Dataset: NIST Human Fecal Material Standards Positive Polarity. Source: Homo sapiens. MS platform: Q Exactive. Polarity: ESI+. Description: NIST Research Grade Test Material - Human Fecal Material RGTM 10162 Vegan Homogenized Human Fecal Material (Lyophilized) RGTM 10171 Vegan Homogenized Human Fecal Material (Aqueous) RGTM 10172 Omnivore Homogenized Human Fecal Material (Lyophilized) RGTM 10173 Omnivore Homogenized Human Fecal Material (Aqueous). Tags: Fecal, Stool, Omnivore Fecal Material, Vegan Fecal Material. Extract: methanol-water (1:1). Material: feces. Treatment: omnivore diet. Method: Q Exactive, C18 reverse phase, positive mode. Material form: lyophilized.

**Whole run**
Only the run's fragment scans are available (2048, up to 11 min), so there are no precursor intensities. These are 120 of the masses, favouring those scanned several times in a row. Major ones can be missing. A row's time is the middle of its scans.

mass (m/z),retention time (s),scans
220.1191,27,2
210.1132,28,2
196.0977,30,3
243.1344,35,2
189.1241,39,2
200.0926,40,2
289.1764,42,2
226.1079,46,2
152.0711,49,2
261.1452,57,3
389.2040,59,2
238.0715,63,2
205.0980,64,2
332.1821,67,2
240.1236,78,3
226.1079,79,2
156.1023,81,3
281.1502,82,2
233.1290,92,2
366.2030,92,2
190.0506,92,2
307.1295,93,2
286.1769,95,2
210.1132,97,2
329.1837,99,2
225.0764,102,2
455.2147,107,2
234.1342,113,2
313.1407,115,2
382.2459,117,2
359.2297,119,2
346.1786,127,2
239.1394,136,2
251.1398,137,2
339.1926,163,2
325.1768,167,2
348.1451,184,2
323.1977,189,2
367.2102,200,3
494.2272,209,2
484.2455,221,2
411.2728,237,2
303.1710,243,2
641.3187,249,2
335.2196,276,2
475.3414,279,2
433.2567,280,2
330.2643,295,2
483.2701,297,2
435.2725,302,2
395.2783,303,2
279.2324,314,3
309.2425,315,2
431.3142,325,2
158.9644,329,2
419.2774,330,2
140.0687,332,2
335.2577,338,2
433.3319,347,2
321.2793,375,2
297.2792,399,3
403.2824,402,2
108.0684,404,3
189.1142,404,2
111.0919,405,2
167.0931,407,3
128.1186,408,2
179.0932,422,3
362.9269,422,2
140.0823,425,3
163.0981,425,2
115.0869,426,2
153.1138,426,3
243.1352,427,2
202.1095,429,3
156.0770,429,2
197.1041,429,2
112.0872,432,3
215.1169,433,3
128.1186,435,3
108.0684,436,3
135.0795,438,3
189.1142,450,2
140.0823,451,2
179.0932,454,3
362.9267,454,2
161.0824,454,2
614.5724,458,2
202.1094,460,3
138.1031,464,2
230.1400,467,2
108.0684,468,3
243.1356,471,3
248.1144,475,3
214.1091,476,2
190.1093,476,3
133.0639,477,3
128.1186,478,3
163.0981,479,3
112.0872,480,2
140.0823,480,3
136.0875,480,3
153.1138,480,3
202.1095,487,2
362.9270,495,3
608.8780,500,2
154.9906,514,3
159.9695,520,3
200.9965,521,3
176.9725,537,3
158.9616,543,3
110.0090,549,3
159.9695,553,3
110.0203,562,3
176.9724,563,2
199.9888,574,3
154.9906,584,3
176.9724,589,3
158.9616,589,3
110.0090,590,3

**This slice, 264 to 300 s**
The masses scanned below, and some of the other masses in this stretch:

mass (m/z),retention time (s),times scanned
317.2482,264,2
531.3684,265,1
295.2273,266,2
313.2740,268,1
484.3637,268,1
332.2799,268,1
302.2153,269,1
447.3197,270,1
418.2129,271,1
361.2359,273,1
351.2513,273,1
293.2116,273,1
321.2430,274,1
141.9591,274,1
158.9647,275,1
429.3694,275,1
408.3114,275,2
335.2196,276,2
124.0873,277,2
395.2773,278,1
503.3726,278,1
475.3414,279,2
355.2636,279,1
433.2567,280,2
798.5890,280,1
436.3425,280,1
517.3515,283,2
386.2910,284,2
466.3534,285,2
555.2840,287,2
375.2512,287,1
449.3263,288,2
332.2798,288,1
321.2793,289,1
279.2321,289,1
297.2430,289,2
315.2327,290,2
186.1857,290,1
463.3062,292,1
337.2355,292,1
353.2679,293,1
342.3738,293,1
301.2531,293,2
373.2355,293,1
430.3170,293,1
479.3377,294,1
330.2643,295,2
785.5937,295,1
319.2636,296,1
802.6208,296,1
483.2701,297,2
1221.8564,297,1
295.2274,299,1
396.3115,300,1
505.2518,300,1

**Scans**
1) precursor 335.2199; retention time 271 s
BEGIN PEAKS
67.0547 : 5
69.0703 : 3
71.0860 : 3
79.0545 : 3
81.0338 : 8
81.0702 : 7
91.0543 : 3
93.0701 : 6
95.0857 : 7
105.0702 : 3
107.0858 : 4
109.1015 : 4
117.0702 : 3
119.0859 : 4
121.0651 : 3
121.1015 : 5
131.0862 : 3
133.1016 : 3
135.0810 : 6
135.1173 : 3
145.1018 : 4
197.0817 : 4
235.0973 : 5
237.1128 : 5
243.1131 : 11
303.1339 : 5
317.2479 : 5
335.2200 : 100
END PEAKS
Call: Ion C18H32NaO4+, likely [M+Na]+ of C18H32O4; structure open. Confidence 0.84.

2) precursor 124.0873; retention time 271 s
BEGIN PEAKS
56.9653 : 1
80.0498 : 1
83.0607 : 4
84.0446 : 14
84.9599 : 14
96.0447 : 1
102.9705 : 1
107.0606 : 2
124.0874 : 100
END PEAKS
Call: Precursor loses NH3 to 107.0606. The ion is C6H10N3+. May be an in-source fragment.

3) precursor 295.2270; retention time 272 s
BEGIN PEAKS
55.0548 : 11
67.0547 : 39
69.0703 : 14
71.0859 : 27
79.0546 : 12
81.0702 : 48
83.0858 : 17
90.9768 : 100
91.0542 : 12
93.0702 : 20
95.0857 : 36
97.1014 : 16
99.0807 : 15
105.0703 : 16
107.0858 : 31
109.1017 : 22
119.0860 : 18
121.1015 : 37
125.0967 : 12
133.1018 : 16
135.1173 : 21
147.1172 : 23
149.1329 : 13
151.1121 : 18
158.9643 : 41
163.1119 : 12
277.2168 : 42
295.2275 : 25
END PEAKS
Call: Precursor loses H2O to 277.2168. Ion C18H31O3+, likely [M+H]+ of C18H30O3; structure open. Confidence 0.83.

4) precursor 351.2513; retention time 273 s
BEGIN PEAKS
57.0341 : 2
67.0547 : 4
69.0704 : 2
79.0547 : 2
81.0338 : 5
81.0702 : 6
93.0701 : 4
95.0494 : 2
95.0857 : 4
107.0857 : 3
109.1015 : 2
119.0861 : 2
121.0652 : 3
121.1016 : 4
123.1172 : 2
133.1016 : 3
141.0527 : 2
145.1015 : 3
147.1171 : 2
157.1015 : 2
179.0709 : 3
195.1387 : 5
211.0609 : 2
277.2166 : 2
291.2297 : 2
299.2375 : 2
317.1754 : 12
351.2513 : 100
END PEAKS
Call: Precursor loses C2H4O2 to 291.2297. Ion C19H36NaO4+, likely [M+Na]+ of C19H36O4; structure open. Confidence 0.96.
Ranked candidates for C19H36O4 [M+Na]+: 0.14 Avocadene 1-acetate, C=CCCCCCCCCCCCC(O)CC(O)COC(C)=O | 0.86 something else

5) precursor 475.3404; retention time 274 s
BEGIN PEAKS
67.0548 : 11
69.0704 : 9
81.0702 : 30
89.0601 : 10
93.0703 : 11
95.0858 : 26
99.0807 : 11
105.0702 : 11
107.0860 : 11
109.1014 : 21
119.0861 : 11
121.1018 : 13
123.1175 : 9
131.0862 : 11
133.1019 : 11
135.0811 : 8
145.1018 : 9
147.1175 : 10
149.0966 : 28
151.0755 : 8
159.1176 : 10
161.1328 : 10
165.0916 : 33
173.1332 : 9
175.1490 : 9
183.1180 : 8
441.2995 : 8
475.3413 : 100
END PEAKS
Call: Ion C27H48NaO5+, likely [M+Na]+ of C27H48O5; structure open. Confidence 0.71.

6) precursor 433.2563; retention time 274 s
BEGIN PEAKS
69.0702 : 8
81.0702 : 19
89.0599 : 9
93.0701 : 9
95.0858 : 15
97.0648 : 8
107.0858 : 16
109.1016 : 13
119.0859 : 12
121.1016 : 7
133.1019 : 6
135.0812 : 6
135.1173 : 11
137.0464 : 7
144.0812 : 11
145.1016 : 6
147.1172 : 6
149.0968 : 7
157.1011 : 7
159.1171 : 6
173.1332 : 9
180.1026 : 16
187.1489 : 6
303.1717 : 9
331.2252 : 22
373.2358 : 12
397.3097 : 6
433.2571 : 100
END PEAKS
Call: Precursor loses C2H4O2 to 373.2358. Tentative composition C23H38NaO6+. This scan alone may not settle the call. Confidence 0.76.

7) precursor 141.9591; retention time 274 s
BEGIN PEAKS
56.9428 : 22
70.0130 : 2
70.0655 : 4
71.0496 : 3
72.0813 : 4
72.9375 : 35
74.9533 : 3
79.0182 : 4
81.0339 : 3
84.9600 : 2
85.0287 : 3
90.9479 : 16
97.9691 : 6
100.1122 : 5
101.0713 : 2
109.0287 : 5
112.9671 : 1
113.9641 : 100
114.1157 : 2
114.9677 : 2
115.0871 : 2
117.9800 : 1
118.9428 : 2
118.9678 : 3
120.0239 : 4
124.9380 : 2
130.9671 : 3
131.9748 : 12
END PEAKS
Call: Likely inorganic or metal-containing ion. Confidence 0.80.

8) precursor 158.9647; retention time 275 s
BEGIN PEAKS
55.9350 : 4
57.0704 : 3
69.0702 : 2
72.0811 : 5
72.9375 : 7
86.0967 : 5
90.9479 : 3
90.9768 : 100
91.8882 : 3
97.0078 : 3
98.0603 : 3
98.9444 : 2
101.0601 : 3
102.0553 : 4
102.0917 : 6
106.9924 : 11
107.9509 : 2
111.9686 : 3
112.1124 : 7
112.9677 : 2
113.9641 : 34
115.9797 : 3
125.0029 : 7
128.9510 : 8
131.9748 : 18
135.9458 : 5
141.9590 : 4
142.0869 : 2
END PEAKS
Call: Likely salt cluster ion. This scan alone may not settle the call. Confidence 0.78.

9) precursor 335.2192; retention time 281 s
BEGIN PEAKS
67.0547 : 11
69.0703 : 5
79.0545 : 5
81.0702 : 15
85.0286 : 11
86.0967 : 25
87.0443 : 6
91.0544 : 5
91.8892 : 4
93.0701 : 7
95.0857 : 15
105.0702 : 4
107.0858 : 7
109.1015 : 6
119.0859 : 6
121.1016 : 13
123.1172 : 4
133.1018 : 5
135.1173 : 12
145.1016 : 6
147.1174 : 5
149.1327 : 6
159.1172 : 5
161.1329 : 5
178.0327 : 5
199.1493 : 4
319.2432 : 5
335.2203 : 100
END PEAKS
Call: Low-mass fragments fit 135.1173 C10H15+, 121.1016 C9H13+, 95.0857 C7H11+, 86.0967 C5H12N+, 81.0702 C6H9+. Often a marker: 86.0967 (leucine or isoleucine immonium); isomers are possible. Tentative formulas, best first: C15H31N2O6+ 0.14.

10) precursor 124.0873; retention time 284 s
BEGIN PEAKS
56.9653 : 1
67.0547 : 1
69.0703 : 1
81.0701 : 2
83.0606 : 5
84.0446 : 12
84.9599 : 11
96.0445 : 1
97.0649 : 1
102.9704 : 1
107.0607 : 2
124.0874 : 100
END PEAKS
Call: Precursor loses NH3 to 107.0607. Tentative composition C6H10N3+.

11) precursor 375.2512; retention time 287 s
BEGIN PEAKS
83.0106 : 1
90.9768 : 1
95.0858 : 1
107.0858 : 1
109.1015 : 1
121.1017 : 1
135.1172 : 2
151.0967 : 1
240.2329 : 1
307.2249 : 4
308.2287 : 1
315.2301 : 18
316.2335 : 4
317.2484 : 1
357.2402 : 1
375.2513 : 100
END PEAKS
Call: Ion C21H36NaO4+, likely [M+Na]+ of C21H36O4; structure open. Confidence 0.95.

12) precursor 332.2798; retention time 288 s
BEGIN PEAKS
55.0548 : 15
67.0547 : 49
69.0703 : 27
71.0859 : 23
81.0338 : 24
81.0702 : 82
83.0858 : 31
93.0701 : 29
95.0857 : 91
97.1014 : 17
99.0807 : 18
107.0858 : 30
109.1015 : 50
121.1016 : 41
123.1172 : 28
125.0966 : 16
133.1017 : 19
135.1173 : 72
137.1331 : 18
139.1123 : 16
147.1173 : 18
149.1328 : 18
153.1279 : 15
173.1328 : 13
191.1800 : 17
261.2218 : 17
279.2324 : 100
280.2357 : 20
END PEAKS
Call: Ion C18H38NO4+, likely [M+NH4]+ of C18H34O4; structure open. Confidence 0.95.

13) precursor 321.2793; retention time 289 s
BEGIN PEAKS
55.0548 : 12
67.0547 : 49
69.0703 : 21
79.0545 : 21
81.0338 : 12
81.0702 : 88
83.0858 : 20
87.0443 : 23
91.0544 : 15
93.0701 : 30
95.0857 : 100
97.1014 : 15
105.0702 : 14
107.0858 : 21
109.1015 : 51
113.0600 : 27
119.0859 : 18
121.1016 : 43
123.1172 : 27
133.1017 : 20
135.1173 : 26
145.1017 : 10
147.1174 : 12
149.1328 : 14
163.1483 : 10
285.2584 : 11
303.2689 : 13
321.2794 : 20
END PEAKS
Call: The ion is C21H37O2+. Confidence 1.00.

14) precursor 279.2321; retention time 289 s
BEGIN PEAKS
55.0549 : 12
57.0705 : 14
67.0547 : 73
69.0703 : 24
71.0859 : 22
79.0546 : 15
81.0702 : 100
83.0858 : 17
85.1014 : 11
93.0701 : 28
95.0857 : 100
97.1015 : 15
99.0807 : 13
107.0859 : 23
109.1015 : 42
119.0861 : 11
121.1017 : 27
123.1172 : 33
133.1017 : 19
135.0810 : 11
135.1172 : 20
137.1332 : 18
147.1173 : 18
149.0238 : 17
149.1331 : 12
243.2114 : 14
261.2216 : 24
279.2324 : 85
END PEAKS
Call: Appears at about the same time as scan 12, and the two masses fit one molecule, C18H34O4, as [M+NH4]+ there and [M+H-2H2O]+ here. So this ion is probably C18H31O2+.

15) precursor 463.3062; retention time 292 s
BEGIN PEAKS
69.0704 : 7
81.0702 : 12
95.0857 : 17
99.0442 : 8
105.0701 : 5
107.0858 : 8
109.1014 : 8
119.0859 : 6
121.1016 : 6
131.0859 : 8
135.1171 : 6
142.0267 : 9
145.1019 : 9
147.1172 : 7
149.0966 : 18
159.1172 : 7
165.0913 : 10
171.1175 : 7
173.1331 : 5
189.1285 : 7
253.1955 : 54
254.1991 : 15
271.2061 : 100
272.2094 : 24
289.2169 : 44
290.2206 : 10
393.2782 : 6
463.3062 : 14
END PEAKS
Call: Ion C27H43O6+, likely [M+H]+ of C27H42O6; structure open. Confidence 0.93.

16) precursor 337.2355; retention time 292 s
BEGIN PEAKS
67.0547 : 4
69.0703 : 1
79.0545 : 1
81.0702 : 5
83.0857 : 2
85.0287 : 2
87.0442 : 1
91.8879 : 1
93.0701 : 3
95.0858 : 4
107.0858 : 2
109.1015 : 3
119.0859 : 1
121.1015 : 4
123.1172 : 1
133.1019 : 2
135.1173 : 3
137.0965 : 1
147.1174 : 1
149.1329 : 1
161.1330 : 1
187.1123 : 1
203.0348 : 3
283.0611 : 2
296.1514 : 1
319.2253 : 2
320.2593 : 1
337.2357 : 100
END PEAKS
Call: Comes out with scan 12, and together they fit one molecule, C18H34O4, as [M+NH4]+ there and [M+Na]+ here. The ion is then C18H34NaO4+.

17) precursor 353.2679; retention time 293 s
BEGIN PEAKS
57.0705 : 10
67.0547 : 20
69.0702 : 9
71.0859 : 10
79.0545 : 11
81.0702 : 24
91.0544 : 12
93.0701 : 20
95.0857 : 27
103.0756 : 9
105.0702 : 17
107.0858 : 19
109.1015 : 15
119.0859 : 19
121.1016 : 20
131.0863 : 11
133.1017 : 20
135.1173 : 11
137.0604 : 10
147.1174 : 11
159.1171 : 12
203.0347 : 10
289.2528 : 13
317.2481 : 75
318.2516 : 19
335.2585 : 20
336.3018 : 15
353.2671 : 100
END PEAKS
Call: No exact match. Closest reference: FA 18:2;O3 ([M+H-H2O]+ 311.2217), shifted by +42.0470 (+C3H6). That gives C21H37O4+. Likely change: C3H6 more (longer chain). The link is tentative.

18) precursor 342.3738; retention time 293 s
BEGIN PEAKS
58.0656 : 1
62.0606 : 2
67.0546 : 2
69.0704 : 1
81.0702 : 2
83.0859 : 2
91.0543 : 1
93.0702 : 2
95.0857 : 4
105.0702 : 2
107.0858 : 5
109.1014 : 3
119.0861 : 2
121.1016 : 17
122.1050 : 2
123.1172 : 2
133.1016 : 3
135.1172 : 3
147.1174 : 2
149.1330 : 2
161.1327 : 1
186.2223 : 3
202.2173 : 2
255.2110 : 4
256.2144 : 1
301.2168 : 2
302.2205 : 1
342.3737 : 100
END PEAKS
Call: Tentative composition C22H48NO+.

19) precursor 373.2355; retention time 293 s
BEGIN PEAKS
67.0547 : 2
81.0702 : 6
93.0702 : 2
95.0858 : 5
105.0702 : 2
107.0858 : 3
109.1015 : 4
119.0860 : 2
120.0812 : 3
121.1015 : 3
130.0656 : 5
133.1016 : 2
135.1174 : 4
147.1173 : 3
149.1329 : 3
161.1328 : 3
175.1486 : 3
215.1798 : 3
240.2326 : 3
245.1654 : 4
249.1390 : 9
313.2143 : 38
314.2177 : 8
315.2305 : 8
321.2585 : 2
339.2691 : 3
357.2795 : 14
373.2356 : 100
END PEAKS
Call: Ion C21H34NaO4+, likely [M+Na]+ of C21H34O4; structure open. Confidence 0.92.

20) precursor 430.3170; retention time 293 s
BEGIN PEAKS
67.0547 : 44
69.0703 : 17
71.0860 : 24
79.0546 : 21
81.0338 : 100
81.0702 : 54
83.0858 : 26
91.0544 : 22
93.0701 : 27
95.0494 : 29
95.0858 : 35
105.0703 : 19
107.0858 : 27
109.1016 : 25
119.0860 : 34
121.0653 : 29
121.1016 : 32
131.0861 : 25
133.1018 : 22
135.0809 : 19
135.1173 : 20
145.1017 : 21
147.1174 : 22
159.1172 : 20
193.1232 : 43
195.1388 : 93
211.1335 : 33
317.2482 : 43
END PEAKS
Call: Tentative composition C23H44NO6+. Confidence 0.63.

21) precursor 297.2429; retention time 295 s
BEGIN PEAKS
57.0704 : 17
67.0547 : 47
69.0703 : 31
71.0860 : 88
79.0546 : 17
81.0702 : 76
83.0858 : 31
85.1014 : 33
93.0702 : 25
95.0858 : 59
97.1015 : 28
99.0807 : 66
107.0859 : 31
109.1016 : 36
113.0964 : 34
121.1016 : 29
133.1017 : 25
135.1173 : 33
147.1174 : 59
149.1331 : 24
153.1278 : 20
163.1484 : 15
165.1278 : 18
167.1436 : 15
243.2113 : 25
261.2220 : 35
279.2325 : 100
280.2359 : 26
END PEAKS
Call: Elutes with scan 12, and together they fit one molecule, C18H34O4, as [M+NH4]+ there and [M+H-H2O]+ here. The ion is then C18H33O3+.

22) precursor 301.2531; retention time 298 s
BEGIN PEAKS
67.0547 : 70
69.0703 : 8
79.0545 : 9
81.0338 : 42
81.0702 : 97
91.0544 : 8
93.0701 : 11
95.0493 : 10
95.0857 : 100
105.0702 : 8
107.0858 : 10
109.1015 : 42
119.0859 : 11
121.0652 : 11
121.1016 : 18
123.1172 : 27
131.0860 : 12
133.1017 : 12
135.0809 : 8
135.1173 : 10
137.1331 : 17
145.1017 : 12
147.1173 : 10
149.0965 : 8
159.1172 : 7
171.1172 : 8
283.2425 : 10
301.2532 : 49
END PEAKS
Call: The ion is C21H33O+. Confidence 0.99.

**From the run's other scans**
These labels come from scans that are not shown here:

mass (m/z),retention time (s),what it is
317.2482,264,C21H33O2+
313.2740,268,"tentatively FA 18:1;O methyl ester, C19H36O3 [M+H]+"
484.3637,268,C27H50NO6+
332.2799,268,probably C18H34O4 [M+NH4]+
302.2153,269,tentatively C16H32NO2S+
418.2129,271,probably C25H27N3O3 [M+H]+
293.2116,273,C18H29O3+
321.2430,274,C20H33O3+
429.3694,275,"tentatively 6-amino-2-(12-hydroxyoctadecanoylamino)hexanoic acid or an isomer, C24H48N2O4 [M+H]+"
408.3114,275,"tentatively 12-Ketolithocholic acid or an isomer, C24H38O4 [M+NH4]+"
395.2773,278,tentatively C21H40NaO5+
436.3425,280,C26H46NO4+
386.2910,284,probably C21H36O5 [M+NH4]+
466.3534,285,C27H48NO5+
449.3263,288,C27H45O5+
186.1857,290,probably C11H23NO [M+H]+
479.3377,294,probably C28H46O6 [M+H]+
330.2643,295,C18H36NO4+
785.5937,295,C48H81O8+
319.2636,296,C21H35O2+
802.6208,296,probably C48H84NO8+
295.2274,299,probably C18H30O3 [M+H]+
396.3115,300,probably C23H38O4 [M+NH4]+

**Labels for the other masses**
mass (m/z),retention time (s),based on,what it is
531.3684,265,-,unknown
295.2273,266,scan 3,probably C18H30O3 [M+H]+
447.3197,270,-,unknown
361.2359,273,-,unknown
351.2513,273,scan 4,probably C19H36O4 [M+Na]+
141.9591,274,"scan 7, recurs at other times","probably an inorganic or metal-containing ion (perhaps background, or a peak's tail)"
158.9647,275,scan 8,probably a salt cluster ion
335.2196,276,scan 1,probably C18H32O4 [M+Na]+
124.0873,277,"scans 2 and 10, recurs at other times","probably C6H10N3+ (perhaps background, or a peak's tail)"
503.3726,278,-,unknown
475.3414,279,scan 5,probably C27H48O5 [M+Na]+
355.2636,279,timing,probably [M+H-2H2O]+ of the molecule that gives 408.3114 (tentatively 12-Ketolithocholic acid or an isomer)
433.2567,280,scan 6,tentatively C23H38NaO6+
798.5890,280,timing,probably [2M+NH4]+ of the molecule that gives 408.3114 (tentatively 12-Ketolithocholic acid or an isomer)
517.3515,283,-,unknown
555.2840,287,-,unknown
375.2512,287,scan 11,probably C21H36O4 [M+Na]+
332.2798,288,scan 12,probably C18H34O4 [M+NH4]+
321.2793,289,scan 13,C21H37O2+
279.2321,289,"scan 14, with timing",probably [M+H-2H2O]+ of the molecule that gives 332.2798 (C18H34O4)
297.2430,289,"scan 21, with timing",probably [M+H-H2O]+ of the molecule that gives 332.2798 (C18H34O4)
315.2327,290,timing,probably [M+H-2H2O]+ of the molecule that gives 373.2355 (C21H34O4)
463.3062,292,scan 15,probably C27H42O6 [M+H]+
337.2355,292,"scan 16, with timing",probably [M+Na]+ of the molecule that gives 332.2798 (C18H34O4)
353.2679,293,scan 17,C21H37O4+
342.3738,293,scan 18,tentatively C22H48NO+
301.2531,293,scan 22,C21H33O+
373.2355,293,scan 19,probably C21H34O4 [M+Na]+
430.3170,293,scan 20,tentatively C23H44NO6+
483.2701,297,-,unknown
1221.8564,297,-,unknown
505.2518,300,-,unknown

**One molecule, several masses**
- At 275 s, 3 masses probably come from one molecule, tentatively 12-Ketolithocholic acid or an isomer (C24H38O4): 408.3114 [M+NH4]+, 355.2636 [M+H-2H2O]+ and 798.5890 [2M+NH4]+.
- At 288 s, 4 masses probably come from one molecule, C18H34O4: 332.2798 [M+NH4]+, 337.2355 [M+Na]+, 297.2430 [M+H-H2O]+ and 279.2321 [M+H-2H2O]+.
- At 293 s, 2 masses probably come from one molecule, C21H34O4: 373.2355 [M+Na]+ and 315.2327 [M+H-2H2O]+.